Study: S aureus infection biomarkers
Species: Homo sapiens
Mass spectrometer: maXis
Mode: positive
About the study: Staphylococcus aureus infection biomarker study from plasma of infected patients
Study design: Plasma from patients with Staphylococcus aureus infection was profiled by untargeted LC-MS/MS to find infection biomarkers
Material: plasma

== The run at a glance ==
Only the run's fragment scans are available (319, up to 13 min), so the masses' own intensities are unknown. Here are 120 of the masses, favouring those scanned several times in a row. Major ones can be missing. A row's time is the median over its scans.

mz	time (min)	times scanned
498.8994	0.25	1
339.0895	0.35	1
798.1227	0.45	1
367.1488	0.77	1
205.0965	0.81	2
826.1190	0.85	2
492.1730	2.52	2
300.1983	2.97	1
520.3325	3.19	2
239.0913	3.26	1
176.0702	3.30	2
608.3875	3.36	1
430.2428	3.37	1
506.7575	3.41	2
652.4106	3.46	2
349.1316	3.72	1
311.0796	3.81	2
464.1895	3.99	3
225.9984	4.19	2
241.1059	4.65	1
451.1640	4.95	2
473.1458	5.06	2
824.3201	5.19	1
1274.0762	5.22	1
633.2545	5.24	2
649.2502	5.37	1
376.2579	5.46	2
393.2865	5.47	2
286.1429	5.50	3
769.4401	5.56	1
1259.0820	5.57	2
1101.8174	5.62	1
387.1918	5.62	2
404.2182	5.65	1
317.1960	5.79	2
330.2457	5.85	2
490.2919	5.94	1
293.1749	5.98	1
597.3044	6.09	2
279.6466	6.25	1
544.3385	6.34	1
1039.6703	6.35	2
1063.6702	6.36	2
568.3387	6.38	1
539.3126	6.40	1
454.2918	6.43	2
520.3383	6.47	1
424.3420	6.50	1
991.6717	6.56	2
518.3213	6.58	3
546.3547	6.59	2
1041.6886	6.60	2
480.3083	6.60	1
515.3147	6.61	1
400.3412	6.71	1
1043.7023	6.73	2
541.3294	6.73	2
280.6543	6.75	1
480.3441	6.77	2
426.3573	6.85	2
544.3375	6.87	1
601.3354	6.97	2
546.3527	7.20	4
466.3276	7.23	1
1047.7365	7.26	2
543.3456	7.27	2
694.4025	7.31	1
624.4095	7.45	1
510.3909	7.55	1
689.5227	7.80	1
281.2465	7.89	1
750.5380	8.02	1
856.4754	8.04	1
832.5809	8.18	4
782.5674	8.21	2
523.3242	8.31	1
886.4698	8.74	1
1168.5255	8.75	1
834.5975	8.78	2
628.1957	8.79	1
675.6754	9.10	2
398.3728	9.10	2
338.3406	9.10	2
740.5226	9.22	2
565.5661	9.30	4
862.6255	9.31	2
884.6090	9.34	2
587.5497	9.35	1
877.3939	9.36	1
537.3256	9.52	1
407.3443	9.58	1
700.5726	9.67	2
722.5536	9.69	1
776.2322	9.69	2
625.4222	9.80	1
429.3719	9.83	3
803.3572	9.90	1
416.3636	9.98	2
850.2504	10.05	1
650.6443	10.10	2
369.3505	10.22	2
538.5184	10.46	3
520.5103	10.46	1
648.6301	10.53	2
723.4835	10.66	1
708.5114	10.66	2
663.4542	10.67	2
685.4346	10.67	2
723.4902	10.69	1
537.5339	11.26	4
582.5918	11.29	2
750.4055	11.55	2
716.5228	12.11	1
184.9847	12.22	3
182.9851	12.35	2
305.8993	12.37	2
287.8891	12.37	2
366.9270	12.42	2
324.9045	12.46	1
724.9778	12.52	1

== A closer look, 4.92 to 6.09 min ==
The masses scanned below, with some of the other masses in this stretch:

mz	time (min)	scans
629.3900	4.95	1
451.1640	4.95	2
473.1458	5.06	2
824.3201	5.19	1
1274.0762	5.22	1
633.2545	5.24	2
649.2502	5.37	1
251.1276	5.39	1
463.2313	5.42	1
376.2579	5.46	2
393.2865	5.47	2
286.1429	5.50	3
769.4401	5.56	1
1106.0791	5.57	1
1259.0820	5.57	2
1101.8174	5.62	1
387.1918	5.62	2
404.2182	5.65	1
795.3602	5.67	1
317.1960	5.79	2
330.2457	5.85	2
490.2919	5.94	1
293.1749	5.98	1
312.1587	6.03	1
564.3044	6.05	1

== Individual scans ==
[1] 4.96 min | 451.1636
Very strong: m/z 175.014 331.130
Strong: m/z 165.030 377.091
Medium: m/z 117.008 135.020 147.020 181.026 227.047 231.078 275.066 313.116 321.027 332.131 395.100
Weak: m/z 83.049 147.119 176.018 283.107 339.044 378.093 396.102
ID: Ion formula probably C19H33O8P2+. Confidence 0.61.
Annotated peaks:
  83.049: C5H7O+
  135.020: C4H8O3P+
  147.020: C5H8O3P+
  165.030: C5H10O4P+
  175.014: C6H8O4P+
  181.026: C5H10O5P+
  283.107: C14H20O4P+
  321.027: C11H15O7P2+
  377.091: C15H23O7P2+ loss of C4H10O
  395.100: C15H25O8P2+ loss of C4H8

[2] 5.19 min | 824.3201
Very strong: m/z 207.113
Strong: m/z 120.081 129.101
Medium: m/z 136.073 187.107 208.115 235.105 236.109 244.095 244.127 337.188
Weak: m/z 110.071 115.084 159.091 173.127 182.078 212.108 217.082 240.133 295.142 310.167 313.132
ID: Low-mass fragments fit 120.081 C8H10N+. Possible markers: 120.081 (phenylalanine immonium). No formula scored well. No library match.

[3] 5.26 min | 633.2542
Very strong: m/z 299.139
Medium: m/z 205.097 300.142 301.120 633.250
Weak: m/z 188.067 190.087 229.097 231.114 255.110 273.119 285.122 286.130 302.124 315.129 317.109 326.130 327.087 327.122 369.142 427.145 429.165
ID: Ion formula probably C33H37N4O9+. Confidence 0.54.
Annotated peaks:
  205.097: C11H13N2O2+
  229.097: C13H13N2O2+
  285.122: C16H17N2O3+
  299.139: C17H19N2O3+
  315.129: C12H19N4O6+
  317.109: C11H17N4O7+
  633.250: C33H37N4O9+ precursor

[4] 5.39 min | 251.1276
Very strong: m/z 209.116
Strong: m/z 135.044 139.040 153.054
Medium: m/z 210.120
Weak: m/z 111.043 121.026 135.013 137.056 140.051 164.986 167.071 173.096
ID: C14H19O4+; most likely C14H18O4 as [M+H]+. No structure assigned. Confidence 0.78.
Annotated peaks:
  111.043: C6H7O2+
  135.044: C8H7O2+
  139.040: C7H7O3+
  153.054: C8H9O3+ loss of C6H10O
  209.116: C12H17O3+ loss of C2H2O

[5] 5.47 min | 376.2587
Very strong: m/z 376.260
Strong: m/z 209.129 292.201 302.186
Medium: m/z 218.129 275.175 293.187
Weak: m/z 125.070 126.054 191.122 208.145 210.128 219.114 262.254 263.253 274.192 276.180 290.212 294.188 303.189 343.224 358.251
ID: Likely CC(C)(C)C(=O)Nc1cc(NC(=O)C(C)(C)C)cc(NC(=O)C(C)(C)C)c1 (C21H33N3O3, [M+H]+). Confidence 0.70. Likely class: Benzene and substituted derivatives.
Annotated peaks:
  125.070: C6H9N2O+
  126.054: C6H8NO2+
  209.129: C11H17N2O2+
  218.129: C12H16N3O+
  275.175: C16H23N2O2+ from *c1cc(NC(=O)C(C)(C)C)cc(NC(=O)C(C)(C)C)c1
  292.201: C16H26N3O2+ from *Nc1cc(NC(=O)C(C)(C)C)cc(NC(=O)C(C)(C)C)c1
  302.186: C17H24N3O2+ loss of C4H10O
  376.260: C21H34N3O3+ precursor
Structure candidates for C21H33N3O3 [M+H]+, most likely first:
  CC(C)(C)C(=O)Nc1cc(NC(=O)C(C)(C)C)cc(NC(=O)C(C)(C)C)c1 0.70
  none of these 0.30

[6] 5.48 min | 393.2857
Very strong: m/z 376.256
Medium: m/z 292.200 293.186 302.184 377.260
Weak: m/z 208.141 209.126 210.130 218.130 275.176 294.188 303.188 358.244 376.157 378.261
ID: Appears at about the same time as scan 5, and the two masses fit one molecule, C21H33N3O3, as [M+H]+ there and [M+NH4]+ here. [M+NH4]+ of C21H33N3O3; best candidate, uncertain: CC(C)(C)C(=O)Nc1cc(NC(=O)C(C)(C)C)cc(NC(=O)C(C)(C)C)c1. Confidence 0.67. Likely class: Benzene and substituted derivatives.
Annotated peaks:
  209.126: C11H17N2O2+
  275.176: C16H23N2O2+
  292.200: C16H26N3O2+
  293.186: C16H25N2O3+
  376.256: C21H34N3O3+ loss of NH3
Structure candidates for C21H33N3O3 [M+NH4]+, most likely first:
  CC(C)(C)C(=O)Nc1cc(NC(=O)C(C)(C)C)cc(NC(=O)C(C)(C)C)c1 0.67
  N-[3,5-bis(2-methylbutanoylamino)phenyl]-2-methylbutanamide, CCC(C)C(=O)Nc1cc(NC(=O)C(C)CC)cc(NC(=O)C(C)CC)c1 0.05
  none of these 0.28

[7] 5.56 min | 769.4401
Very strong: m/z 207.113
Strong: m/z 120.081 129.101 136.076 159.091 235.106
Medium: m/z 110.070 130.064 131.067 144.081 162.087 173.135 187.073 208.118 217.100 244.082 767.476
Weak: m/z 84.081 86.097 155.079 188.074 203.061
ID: Low-mass fragments fit 144.081 C10H10N+, 136.076 C8H10NO+, 130.064 C9H8N+, 120.081 C8H10N+, 86.097 C5H12N+, 84.081 C5H10N+. Possible markers: 136.076 (tyrosine immonium), 130.064 (indole methylene), 120.081 (phenylalanine immonium). No formula scored well. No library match.

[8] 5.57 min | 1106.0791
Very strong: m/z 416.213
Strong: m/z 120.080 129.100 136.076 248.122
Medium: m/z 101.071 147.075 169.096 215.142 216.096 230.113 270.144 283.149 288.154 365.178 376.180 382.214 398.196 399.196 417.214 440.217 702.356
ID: Low-mass fragments fit 147.075 C5H11N2O3+, 101.071 C4H9N2O+. No formula scored well. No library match.

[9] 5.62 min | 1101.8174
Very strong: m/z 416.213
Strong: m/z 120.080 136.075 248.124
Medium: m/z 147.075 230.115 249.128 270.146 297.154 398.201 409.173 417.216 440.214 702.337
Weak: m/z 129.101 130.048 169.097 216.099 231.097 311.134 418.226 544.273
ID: Low-mass fragments fit 147.075 C5H11N2O3+, 120.080 C8H10N+. Possible markers: 120.080 (phenylalanine immonium). No formula scored well. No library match.

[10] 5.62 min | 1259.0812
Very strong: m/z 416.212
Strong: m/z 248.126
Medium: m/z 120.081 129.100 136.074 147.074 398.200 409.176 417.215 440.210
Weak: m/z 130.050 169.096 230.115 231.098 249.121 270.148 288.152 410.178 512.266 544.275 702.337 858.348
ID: Low-mass fragments fit 130.050 C5H8NO3+, 120.081 C8H10N+. Possible markers: 120.081 (phenylalanine immonium). No formula scored well. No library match.

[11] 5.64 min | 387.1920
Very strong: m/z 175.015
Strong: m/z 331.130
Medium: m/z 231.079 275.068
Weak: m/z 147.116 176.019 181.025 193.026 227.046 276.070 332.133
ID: Ion formula probably C19H32O6P+. Confidence 0.66.
Annotated peaks:
  175.015: C6H8O4P+
  227.046: C10H12O4P+
  231.079: C10H16O4P+
  275.068: C11H16O6P+
  331.130: C15H24O6P+ loss of C4H8
Structure candidates for C19H31O6P [M+H]+, most likely first:
  CC(C)(C)c1ccc(OP2(=O)OCC(CO)(CO)CO2)c(C(C)(C)C)c1 (in silico) 0.18
  none of these 0.82

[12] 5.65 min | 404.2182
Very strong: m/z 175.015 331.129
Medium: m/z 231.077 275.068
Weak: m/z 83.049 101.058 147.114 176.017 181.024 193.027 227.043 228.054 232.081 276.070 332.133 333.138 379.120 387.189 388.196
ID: Ion formula probably C19H35NO6P+. Confidence 0.64.
Annotated peaks:
  175.015: C6H8O4P+
  231.077: C10H16O4P+
  275.068: C11H16O6P+
  331.129: C15H24O6P+ loss of C4H11N
Structure candidates for C19H31O6P [M+NH4]+, most likely first:
  CC(C)(C)c1ccc(OP2(=O)OCC(CO)(CO)CO2)c(C(C)(C)C)c1 (in silico) 0.16
  none of these 0.84

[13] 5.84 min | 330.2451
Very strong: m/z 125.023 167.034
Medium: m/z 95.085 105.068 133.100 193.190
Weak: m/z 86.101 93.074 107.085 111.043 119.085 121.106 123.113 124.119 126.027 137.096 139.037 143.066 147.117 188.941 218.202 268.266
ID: Low-mass fragments fit 147.117 C11H15+, 137.096 C9H13O+, 119.085 C9H11+, 107.085 C8H11+. No formula scored well. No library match.

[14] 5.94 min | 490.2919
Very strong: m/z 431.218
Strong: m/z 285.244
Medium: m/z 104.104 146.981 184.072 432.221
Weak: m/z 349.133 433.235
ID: Tentatively the lipid LPC 14:0 (C22H46NO7P, [M+Na]+). Confidence 0.69.
Annotated peaks:
  146.981: C2H5NaO4P+
  285.244: C20H31N+•
  431.218: C19H37NaO7P+ loss of C3H9N

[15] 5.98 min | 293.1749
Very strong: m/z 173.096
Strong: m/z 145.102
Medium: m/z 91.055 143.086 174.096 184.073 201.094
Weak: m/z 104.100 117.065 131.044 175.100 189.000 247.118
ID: C17H25O4+; most likely C17H24O4 as [M+H]+. No structure assigned. Confidence 0.87.
Annotated peaks:
  91.055: C7H7+
  143.086: C11H11+
  145.102: C11H13+
  173.096: C12H13O+
Structure candidates for C17H24O4 [M+H]+, most likely first:
  diethyl 2-benzylhexanedioate, CCOC(=O)CCCC(Cc1ccccc1)C(=O)OCC 0.07
  diethyl 2-ethyl-2-(2-phenylethyl)propanedioate, CCOC(=O)C(CC)(CCc1ccccc1)C(=O)OCC 0.04
  none of these 0.89

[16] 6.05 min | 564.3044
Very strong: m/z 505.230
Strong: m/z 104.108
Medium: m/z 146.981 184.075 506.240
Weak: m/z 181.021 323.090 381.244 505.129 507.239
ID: Probably LPC 20:5, C28H48NO7P, as [M+Na]+. Confidence 0.72.
Annotated peaks:
  104.108: C5H14NO+
  146.981: C2H5NaO4P+
  381.244: C25H33O3+
  505.230: C25H39NaO7P+ loss of C3H9N
  506.240: C25H40NaO7P+•

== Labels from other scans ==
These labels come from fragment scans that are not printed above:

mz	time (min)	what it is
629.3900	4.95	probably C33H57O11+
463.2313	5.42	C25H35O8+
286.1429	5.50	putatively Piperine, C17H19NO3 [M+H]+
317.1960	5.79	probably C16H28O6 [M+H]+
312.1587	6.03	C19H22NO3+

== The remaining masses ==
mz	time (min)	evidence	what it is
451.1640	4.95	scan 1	tentatively C19H33O8P2+
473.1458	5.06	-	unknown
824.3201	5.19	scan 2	unknown
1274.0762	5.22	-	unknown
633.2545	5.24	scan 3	tentatively C33H37N4O9+
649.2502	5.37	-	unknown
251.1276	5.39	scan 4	probably C14H18O4 [M+H]+
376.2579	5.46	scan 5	likely CC(C)(C)C(=O)Nc1cc(NC(=O)C(C)(C)C)cc(NC(=O)C(C)(C)C)c1, C21H33N3O3 [M+H]+, usually a lab contaminant
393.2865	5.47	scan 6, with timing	probably [M+NH4]+ of the molecule that gives 376.2579 (C21H33N3O3), usually a lab contaminant
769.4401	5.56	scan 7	unknown
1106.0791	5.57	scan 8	unknown
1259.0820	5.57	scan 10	unknown
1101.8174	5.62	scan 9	unknown
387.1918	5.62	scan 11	tentatively C19H32O6P+
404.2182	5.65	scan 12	tentatively C19H35NO6P+
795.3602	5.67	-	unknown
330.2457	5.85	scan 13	unknown
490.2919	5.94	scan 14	tentatively LPC 14:0, C22H46NO7P [M+Na]+
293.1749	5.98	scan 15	probably C17H24O4 [M+H]+
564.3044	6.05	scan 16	likely LPC 20:5, C28H48NO7P [M+Na]+

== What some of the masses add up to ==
- At 5.46 min, 2 masses probably come from one molecule, likely CC(C)(C)C(=O)Nc1cc(NC(=O)C(C)(C)C)cc(NC(=O)C(C)(C)C)c1 (C21H33N3O3), usually a lab contaminant: 376.2579 [M+H]+ and 393.2865 [M+NH4]+.